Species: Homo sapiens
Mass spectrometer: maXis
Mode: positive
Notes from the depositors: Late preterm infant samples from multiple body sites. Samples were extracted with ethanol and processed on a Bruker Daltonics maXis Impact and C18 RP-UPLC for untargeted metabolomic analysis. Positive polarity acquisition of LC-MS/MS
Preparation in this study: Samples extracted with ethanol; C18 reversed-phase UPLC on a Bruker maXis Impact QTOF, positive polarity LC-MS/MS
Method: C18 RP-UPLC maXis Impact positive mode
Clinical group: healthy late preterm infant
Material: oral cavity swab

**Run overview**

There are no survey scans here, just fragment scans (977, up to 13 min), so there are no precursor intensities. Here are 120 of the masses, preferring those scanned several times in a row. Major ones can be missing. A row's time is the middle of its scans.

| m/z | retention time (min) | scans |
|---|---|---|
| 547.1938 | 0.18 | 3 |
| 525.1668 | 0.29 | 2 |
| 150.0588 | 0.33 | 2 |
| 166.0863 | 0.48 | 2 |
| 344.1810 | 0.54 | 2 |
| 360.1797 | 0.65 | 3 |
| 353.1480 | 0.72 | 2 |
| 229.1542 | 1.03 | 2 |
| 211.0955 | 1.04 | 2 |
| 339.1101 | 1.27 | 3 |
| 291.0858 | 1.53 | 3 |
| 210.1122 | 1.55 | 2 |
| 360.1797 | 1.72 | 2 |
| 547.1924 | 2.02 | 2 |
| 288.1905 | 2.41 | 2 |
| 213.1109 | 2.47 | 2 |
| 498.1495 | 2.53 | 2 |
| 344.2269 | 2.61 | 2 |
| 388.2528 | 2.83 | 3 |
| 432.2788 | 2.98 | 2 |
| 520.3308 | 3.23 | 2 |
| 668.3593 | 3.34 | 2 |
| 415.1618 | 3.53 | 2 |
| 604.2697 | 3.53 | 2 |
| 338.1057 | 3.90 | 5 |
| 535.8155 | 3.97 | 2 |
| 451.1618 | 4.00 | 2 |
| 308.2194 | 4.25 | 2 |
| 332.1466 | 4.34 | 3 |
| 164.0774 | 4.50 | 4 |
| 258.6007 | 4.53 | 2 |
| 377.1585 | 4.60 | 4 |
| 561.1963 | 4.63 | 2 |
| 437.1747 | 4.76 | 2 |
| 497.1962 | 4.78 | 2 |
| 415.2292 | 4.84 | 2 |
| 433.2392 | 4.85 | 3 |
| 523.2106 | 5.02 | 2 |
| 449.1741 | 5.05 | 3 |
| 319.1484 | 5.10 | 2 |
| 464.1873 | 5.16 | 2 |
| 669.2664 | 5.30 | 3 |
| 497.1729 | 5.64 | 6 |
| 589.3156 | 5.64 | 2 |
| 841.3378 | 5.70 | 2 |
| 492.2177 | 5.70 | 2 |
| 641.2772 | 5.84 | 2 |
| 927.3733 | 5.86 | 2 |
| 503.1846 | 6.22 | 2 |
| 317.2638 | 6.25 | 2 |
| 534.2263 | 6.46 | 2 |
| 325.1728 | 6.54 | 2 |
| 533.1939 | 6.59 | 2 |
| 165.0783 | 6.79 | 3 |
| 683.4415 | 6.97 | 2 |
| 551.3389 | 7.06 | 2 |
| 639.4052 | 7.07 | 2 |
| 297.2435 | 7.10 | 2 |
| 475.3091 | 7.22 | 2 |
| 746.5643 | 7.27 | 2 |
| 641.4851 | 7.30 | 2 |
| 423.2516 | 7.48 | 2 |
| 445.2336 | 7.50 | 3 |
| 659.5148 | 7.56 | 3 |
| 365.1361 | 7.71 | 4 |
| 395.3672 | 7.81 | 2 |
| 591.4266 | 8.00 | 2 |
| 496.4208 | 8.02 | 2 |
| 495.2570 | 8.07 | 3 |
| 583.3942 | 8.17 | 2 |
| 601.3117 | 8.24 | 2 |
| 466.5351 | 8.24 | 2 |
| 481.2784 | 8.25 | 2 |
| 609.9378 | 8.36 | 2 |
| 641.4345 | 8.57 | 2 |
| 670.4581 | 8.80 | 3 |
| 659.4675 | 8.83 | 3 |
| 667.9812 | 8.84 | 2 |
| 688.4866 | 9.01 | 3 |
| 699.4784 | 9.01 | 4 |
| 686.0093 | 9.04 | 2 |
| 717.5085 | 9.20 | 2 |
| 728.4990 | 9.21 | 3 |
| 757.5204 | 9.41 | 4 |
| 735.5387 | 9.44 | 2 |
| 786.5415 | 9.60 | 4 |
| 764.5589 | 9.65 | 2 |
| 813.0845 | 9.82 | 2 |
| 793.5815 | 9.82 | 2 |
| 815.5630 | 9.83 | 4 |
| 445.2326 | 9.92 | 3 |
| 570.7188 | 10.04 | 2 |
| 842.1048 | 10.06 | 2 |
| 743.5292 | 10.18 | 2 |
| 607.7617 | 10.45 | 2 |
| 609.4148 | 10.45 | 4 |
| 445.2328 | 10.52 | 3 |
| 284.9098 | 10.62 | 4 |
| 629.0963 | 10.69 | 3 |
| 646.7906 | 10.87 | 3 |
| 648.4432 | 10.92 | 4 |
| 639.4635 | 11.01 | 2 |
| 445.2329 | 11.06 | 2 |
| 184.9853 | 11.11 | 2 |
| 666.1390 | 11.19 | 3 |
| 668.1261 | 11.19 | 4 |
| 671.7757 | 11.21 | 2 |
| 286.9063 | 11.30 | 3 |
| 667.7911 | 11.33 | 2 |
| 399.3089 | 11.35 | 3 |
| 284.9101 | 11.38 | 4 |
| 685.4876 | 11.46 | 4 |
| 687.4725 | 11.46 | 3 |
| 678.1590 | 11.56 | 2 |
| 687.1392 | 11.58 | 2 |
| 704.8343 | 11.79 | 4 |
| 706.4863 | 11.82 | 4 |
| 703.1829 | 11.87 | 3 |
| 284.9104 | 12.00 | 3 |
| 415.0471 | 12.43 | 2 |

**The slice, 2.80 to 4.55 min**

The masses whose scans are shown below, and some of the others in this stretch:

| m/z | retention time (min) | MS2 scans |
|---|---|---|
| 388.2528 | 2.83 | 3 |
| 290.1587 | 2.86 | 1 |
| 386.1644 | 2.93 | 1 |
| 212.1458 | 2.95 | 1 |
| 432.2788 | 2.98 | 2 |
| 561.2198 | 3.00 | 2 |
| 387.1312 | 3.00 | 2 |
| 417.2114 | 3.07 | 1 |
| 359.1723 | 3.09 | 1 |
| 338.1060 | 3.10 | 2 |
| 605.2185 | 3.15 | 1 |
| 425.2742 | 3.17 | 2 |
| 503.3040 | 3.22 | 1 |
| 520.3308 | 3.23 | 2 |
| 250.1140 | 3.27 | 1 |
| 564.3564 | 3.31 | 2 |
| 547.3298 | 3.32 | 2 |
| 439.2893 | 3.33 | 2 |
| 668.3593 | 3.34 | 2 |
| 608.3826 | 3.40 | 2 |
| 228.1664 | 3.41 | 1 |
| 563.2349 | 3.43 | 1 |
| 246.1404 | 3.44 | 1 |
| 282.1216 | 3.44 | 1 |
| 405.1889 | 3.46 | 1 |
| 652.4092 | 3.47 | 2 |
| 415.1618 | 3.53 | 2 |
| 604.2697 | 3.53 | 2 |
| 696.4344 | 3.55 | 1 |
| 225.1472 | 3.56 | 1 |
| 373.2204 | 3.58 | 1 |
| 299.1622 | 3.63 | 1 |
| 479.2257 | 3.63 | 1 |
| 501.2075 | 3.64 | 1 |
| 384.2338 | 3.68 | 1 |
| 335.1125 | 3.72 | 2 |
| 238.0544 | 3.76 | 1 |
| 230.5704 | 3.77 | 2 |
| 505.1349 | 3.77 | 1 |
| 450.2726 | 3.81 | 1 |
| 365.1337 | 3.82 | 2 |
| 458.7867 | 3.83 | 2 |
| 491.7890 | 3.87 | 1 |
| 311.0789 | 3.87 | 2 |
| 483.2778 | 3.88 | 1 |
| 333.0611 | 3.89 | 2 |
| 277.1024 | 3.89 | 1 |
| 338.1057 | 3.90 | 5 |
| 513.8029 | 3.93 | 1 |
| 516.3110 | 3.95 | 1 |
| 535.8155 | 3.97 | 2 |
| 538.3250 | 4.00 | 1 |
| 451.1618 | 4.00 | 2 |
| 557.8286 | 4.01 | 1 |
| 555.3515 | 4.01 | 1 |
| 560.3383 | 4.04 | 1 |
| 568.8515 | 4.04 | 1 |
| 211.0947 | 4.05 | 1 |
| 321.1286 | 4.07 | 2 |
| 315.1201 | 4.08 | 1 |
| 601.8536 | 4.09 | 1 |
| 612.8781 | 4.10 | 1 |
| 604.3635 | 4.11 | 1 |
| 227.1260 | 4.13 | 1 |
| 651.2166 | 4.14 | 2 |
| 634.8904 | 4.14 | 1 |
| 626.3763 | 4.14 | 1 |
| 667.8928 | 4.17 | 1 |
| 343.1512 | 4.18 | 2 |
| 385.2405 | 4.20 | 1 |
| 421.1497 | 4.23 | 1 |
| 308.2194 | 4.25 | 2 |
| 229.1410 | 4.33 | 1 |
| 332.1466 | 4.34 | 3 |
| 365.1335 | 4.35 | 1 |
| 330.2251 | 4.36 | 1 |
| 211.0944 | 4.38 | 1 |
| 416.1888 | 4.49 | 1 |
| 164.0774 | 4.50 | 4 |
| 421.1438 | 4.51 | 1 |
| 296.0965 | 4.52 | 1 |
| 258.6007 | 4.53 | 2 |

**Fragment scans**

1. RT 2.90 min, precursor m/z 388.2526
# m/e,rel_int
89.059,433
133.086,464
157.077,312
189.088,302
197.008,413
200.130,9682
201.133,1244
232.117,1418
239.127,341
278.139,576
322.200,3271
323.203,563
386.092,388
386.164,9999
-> Tentative composition C16H38NO9+. This scan alone may not settle the call.

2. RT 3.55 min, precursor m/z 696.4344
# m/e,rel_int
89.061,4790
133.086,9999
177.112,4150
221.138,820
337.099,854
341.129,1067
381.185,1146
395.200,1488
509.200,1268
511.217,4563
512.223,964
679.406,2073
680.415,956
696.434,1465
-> Tentative composition C30H66NO16+. This scan alone may not settle the call.

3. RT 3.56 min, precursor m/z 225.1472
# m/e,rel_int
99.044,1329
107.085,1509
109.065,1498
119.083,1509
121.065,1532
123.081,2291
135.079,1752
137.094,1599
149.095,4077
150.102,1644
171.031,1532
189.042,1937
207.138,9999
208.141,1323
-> Likely formula C13H20O3 ([M+H]+, ion C13H21O3+). This scan alone may not settle the call.
Fragment ions:
99.044 = C5H7O2+
107.085 = C8H11+
109.065 = C7H9O+
121.065 = C8H9O+
123.081 = C8H11O+
149.095 = C10H13O+ (C3H8O2 lost)
207.138 = C13H19O2+ (H2O lost)

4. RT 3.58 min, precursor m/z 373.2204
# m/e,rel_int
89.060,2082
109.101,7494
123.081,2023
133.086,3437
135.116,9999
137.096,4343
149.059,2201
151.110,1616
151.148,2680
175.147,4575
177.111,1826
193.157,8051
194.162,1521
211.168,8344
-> [M+H]+ of C19H32O7; a weak lead is CC1=C(CCC(C)OC2OC(CO)C(O)C(O)C2O)C(C)(C)CC(=O)C1 or something close to it. Class: Fatty Acyls. This scan alone may not settle the call.
Fragment ions:
89.060 = C4H9O2+
109.101 = C8H13+
123.081 = C8H11O+
133.086 = C6H13O3+
135.116 = C10H15+
137.096 = C9H13O+
149.059 = C9H9O2+
151.148 = C11H19+
175.147 = C13H19+
177.111 = C8H17O4+
211.168 = C13H23O2+

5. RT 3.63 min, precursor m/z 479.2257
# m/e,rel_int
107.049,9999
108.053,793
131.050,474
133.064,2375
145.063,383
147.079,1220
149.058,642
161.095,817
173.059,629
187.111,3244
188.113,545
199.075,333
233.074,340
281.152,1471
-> [M+H]+ of C25H34O9; a weak lead is OCC1OC(OC(CCc2ccc(O)cc2)CC(O)CCc2ccc(O)cc2)C(O)C(O)C1O or something close to it. Class: Diarylheptanoids.
Fragment ions:
107.049 = C7H7O+
161.095 = C11H13O+
173.059 = C11H9O2+
187.111 = C13H15O+
281.152 = C19H21O2+
Candidates for C25H34O9 [M+H]+, with the chance of each:
0.32 OCC1OC(OC(CCc2ccc(O)cc2)CC(O)CCc2ccc(O)cc2)C(O)C(O)C1O
0.04 OCC1OC(OC(CCc2ccc(O)cc2)C(O)CCCc2ccc(O)cc2)C(O)C(O)C1O
0.64 something else

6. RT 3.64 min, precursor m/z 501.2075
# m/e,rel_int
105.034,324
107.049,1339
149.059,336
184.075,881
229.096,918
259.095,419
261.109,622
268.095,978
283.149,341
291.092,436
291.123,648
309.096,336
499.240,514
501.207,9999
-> Elutes with scan 5, and together they fit one molecule, C25H34O9, as [M+H]+ there and [M+Na]+ here. Going by this scan only: Tentative formulas, best first: C22H33N2O11+, score 0.30.

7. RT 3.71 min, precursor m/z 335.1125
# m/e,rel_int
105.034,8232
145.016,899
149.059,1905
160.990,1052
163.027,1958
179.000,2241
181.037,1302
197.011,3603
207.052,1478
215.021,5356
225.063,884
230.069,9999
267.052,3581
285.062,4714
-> Reads as metal adduct ion.

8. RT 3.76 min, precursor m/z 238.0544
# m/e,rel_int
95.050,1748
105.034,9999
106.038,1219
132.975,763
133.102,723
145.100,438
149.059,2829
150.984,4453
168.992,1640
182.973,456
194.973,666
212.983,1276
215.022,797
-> Low-mass fragments fit 95.050 C6H7O+.

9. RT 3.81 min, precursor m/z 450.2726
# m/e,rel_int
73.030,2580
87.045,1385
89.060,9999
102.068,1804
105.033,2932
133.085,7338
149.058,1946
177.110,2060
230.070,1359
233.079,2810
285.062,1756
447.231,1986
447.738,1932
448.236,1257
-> Low-mass fragments fit 89.060 C4H9O2+, 87.045 C4H7O2+. Possible markers: 89.060 (polyethylene glycol unit).

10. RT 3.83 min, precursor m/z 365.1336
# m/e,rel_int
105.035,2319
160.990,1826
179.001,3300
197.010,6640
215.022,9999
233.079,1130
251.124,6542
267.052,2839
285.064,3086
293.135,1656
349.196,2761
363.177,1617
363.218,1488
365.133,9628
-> No annotation.

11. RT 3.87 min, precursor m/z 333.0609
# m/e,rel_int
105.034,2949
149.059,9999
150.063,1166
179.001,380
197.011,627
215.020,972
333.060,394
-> Tentatively Sulfadimethoxine, COc1cc(NS(=O)(=O)c2ccc(N)cc2)nc(OC)n1 (C12H14N4O4S, [M+Na]+). Class: Benzene and substituted derivatives. This ion alone may not settle the call.
Fragment ions:
105.034 = C7H5O+
149.059 = C9H9O2+
197.011 = C4H6N4NaO2S+
333.060 = precursor

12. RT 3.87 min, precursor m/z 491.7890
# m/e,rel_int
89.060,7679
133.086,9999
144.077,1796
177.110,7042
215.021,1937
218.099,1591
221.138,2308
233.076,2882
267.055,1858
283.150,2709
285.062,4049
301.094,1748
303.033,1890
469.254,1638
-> Low-mass fragments fit 144.077 C5H10N3O2+, 89.060 C4H9O2+. Possible markers: 89.060 (polyethylene glycol unit).

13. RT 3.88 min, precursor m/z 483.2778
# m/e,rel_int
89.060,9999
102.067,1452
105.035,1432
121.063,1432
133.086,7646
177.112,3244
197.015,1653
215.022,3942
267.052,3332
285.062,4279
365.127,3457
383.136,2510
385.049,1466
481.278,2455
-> Low-mass fragments fit 89.060 C4H9O2+. Possible markers: 89.060 (polyethylene glycol unit).

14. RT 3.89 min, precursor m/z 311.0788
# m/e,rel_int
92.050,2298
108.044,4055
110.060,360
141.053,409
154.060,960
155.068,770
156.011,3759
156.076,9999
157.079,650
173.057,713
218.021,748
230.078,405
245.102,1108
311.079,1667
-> Comes out with scan 11, and together they fit one molecule, C12H14N4O4S, as [M+Na]+ there and [M+H]+ here. [M+H]+ of C12H14N4O4S, probably Sulfadimethoxine, COc1cc(NS(=O)(=O)c2ccc(N)cc2)nc(OC)n1. Class: Benzene and substituted derivatives.
Fragment ions:
92.050 = C6H6N+ (piece *c1ccc(N)cc1)
108.044 = C6H6NO+
154.060 = C6H8N3O2+ (piece *Nc1cc(OC)nc(OC)n1)
156.011 = C6H6NO2S+ (piece *S(=O)(=O)c1ccc(N)cc1)
156.076 = C6H10N3O2+ (piece *Nc1cc(OC)nc(OC)n1)
311.079 = precursor
Candidates for C12H14N4O4S [M+H]+, with the chance of each:
0.79 Sulfadimethoxine, COc1cc(NS(=O)(=O)c2ccc(N)cc2)nc(OC)n1
0.09 sulphamoprine, COc1cc(OC)nc(NS(=O)(=O)c2ccc(N)cc2)n1
0.05 Sulfadoxine, COc1ncnc(NS(=O)(=O)c2ccc(N)cc2)c1OC
0.07 something else

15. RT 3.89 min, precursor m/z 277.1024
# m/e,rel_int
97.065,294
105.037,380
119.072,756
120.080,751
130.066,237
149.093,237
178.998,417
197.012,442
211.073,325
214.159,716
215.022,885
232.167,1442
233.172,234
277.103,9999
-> Low-mass fragments fit 130.066 C9H8N+, 97.065 C6H9O+. Possible markers: 130.066 (indole methylene).

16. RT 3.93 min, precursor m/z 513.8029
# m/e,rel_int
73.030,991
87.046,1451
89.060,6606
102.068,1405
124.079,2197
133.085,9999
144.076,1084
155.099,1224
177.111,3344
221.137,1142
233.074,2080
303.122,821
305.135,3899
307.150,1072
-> Low-mass fragments fit 144.076 C5H10N3O2+, 89.060 C4H9O2+. Possible markers: 89.060 (polyethylene glycol unit).

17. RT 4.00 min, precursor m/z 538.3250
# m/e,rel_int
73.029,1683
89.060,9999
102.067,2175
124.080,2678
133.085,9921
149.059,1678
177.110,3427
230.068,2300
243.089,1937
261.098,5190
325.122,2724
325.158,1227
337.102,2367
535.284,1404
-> Low-mass fragments fit 89.060 C4H9O2+, 73.029 C3H5O2+. Possible markers: 89.060 (polyethylene glycol unit).

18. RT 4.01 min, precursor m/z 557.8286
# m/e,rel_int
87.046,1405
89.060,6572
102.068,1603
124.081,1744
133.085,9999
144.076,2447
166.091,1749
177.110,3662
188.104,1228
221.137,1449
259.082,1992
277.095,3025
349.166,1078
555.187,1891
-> Low-mass fragments fit 144.076 C5H10N3O2+, 89.060 C4H9O2+. Possible markers: 89.060 (polyethylene glycol unit).

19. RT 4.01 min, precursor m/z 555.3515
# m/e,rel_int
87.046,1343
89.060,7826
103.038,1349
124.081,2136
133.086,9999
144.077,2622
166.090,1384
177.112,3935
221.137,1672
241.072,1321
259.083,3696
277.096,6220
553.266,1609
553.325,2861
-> Tentative composition C26H47N6O7+. The call may need more than this one scan.
Fragment ions:
103.038 = C4H7O3+
144.077 = C5H10N3O2+
241.072 = C12H9N4O2+
259.083 = C12H11N4O3+

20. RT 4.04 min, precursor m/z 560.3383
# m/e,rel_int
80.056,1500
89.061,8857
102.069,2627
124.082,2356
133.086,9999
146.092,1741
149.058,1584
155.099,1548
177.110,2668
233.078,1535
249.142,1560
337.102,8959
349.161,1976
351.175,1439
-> Low-mass fragments fit 146.092 C5H12N3O2+.

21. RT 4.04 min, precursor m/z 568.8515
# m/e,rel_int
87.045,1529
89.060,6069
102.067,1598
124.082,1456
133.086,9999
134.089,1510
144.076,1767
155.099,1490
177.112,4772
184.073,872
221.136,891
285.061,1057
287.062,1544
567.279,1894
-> Low-mass fragments fit 89.060 C4H9O2+, 87.045 C4H7O2+. Possible markers: 89.060 (polyethylene glycol unit).

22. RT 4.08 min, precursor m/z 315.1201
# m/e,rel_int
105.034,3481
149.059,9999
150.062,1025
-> Tentatively Diethylene glycol dibenzoate, O=C(OCCOCCOC(=O)c1ccccc1)c1ccccc1 (C18H18O5, [M+H]+).
Fragment ions:
105.034 = C7H5O+
149.059 = C9H9O2+
Candidates for C18H18O5 [M+H]+, with the chance of each:
0.56 Diethylene glycol dibenzoate, O=C(OCCOCCOC(=O)c1ccccc1)c1ccccc1
0.44 something else

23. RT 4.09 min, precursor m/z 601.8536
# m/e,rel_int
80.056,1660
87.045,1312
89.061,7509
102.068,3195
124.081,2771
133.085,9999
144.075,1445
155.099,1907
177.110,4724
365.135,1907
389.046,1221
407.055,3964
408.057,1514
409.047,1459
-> No confident match or formula.

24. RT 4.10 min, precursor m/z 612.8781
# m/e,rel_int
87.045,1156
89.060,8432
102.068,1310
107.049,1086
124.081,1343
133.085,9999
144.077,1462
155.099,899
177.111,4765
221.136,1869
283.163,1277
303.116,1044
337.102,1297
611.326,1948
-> Low-mass fragments fit 144.077 C5H10N3O2+, 107.049 C7H7O+, 89.060 C4H9O2+, 87.045 C4H7O2+. Possible markers: 89.060 (polyethylene glycol unit).

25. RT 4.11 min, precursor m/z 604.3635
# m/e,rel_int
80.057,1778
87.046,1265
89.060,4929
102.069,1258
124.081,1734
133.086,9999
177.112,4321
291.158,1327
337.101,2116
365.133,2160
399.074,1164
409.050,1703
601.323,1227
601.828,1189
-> Low-mass fragments fit 89.060 C4H9O2+. Possible markers: 89.060 (polyethylene glycol unit).

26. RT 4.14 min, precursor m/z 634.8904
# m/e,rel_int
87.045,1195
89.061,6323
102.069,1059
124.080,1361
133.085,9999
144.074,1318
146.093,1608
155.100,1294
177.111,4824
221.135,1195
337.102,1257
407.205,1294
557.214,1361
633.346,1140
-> Low-mass fragments fit 87.045 C4H7O2+.

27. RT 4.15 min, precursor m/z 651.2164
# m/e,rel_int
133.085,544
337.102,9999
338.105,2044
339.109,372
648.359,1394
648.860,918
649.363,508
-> Tentative composition C36H36NaO10+.

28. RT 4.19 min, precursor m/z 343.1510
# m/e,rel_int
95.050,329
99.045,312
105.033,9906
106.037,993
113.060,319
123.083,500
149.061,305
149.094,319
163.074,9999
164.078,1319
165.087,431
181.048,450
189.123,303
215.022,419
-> Not annotated.

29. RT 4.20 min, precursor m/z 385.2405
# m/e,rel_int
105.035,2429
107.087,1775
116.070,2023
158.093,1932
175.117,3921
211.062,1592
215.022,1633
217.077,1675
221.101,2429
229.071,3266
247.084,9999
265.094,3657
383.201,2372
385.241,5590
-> Low-mass fragments fit 116.070 C5H10NO2+.

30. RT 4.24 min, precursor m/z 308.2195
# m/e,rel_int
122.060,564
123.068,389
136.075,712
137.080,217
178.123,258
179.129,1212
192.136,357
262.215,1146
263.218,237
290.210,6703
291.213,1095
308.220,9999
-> Losses from the precursor: H2O to 290.210, CH2O2 to 262.215. Tentative formulas, best first: C16H31NNaO3+, score 0.20.

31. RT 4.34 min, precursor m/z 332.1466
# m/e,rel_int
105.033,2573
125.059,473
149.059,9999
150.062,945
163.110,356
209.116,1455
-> [M+NH4]+ of C18H18O5; a weak lead is Diethylene glycol dibenzoate, O=C(OCCOCCOC(=O)c1ccccc1)c1ccccc1 or something close to it.
Fragment ions:
105.033 = C7H5O+
125.059 = C7H9O2+
149.059 = C9H9O2+
209.116 = C12H17O3+
Candidates for C18H18O5 [M+NH4]+, with the chance of each:
0.27 Diethylene glycol dibenzoate, O=C(OCCOCCOC(=O)c1ccccc1)c1ccccc1
0.73 something else

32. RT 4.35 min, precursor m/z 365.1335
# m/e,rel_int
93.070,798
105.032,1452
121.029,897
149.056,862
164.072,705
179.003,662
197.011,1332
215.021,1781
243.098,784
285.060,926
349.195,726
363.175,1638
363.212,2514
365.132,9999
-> Low-mass fragments fit 93.070 C7H9+.

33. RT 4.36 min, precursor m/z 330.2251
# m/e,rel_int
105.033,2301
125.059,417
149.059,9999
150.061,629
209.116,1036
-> Likely formula C17H28O5 ([M+NH4]+, ion C17H32NO5+). This scan alone may not settle the call.
Fragment ions:
105.033 = C7H5O+
149.059 = C9H9O2+

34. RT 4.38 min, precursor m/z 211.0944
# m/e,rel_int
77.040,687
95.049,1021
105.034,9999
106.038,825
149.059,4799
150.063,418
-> Tentative composition C9H16NaO4+. The call may need more than this one scan.
Fragment ions:
95.049 = C6H7O+
105.034 = C7H5O+

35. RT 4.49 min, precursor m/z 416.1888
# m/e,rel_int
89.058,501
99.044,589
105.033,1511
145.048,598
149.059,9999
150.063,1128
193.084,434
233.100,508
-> Tentative composition C19H30NO9+. This scan alone may not settle the call.

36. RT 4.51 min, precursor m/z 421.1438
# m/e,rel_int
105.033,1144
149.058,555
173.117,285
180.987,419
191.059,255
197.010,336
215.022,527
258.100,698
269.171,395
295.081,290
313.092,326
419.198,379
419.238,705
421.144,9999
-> Not annotated.

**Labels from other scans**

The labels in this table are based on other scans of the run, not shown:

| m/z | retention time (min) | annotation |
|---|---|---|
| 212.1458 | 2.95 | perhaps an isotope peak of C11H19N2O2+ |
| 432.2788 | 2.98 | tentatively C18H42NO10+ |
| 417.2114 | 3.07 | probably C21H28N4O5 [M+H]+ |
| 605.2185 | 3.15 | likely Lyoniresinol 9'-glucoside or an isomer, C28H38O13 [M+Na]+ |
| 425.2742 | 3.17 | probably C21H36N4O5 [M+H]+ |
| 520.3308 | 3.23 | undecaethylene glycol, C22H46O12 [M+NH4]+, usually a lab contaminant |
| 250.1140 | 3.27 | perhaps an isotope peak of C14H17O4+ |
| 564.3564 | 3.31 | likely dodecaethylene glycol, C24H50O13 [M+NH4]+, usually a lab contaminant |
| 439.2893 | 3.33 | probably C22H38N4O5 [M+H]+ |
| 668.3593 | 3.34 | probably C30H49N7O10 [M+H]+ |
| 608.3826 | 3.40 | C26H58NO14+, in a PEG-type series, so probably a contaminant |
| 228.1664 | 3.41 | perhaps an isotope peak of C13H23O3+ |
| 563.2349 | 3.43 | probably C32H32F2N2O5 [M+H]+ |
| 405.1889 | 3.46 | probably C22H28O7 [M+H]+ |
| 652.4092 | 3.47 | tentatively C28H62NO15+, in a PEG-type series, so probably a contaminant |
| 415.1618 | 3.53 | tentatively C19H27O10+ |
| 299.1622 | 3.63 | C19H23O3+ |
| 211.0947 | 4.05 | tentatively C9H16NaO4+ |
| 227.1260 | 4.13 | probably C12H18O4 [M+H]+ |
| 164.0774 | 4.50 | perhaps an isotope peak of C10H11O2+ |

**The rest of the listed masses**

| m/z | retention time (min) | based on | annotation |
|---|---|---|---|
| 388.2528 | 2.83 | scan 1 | tentatively C16H38NO9+ |
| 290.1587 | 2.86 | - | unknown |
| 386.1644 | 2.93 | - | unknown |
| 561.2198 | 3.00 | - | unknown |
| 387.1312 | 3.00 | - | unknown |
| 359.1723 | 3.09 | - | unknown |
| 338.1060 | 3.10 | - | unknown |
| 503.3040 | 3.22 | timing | probably [M+H]+ of the molecule that gives 520.3308 (undecaethylene glycol), usually a lab contaminant |
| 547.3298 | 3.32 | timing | probably [M+H]+ of the molecule that gives 564.3564 (likely dodecaethylene glycol), usually a lab contaminant |
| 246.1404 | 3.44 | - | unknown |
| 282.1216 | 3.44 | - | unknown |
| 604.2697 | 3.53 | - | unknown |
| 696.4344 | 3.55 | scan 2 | tentatively C30H66NO16+, in a PEG-type series, so probably a contaminant |
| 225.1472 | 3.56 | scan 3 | probably C13H20O3 [M+H]+ |
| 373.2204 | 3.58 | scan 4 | tentatively CC1=C(CCC(C)OC2OC(CO)C(O)C(O)C2O)C(C)(C)CC(=O)C1 or an isomer, C19H32O7 [M+H]+ |
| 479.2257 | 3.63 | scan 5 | tentatively OCC1OC(OC(CCc2ccc(O)cc2)CC(O)CCc2ccc(O)cc2)C(O)C(O)C1O or an isomer, C25H34O9 [M+H]+ |
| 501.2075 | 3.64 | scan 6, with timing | probably [M+Na]+ of the molecule that gives 479.2257 (C25H34O9) |
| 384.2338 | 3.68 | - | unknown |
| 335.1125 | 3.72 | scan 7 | probably a metal adduct ion |
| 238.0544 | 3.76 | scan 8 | unknown |
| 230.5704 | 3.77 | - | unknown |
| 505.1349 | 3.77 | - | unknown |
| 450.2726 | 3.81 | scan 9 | unknown |
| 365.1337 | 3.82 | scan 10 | unknown |
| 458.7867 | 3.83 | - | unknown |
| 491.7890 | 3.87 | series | likely an ethoxylated polymer, one of a series 44.026 Da apart in neutral mass |
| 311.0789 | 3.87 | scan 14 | likely Sulfadimethoxine, C12H14N4O4S [M+H]+, often an added standard |
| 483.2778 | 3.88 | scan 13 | unknown |
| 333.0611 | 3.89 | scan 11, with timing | probably [M+Na]+ of the molecule that gives 311.0789 (likely Sulfadimethoxine), often an added standard |
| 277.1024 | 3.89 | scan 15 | unknown |
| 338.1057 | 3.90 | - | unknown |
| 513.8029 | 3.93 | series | likely an ethoxylated polymer, one of a series 44.026 Da apart in neutral mass |
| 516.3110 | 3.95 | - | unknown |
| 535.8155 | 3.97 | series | likely an ethoxylated polymer, one of a series 44.026 Da apart in neutral mass |
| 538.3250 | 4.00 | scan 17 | unknown |
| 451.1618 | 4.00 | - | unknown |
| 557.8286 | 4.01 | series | likely an ethoxylated polymer, one of a series 44.026 Da apart in neutral mass |
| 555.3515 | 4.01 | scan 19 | tentatively C26H47N6O7+ |
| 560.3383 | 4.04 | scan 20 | unknown |
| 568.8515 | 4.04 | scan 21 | unknown |
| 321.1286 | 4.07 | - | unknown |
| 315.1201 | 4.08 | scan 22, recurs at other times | tentatively Diethylene glycol dibenzoate, C18H18O5 [M+H]+, usually a lab contaminant (perhaps background, or a peak's tail) |
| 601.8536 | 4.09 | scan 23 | unknown |
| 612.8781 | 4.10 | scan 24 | unknown |
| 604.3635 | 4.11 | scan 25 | unknown |
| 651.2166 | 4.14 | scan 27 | tentatively C36H36NaO10+ |
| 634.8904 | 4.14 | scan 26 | unknown |
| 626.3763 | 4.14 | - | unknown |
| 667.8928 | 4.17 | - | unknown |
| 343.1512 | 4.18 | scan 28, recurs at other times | unknown (perhaps background, or a peak's tail) |
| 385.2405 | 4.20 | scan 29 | unknown |
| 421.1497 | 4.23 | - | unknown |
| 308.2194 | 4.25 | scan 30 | unknown |
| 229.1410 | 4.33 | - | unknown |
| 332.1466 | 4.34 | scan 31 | tentatively Diethylene glycol dibenzoate or an isomer, C18H18O5 [M+NH4]+, usually a lab contaminant |
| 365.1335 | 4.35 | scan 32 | unknown |
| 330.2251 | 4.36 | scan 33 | probably C17H28O5 [M+NH4]+ |
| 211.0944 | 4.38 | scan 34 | tentatively C9H16NaO4+ |
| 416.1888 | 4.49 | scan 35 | tentatively C19H30NO9+ |
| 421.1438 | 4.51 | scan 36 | unknown |
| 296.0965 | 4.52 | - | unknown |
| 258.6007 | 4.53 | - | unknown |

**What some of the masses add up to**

- At 3.23 min, 2 masses probably come from one molecule, undecaethylene glycol (C22H46O12), usually a lab contaminant: 520.3308 [M+NH4]+ and 503.3040 [M+H]+.
- At 3.31 min, 2 masses probably come from one molecule, likely dodecaethylene glycol (C24H50O13), usually a lab contaminant: 564.3564 [M+NH4]+ and 547.3298 [M+H]+.
- At 3.63 min, 2 masses probably come from one molecule, tentatively OCC1OC(OC(CCc2ccc(O)cc2)CC(O)CCc2ccc(O)cc2)C(O)C(O)C1O or an isomer (C25H34O9): 479.2257 [M+H]+ and 501.2075 [M+Na]+.
- At 3.87 min, 2 masses probably come from one molecule, likely Sulfadimethoxine (C12H14N4O4S), often an added standard: 311.0789 [M+H]+ and 333.0611 [M+Na]+.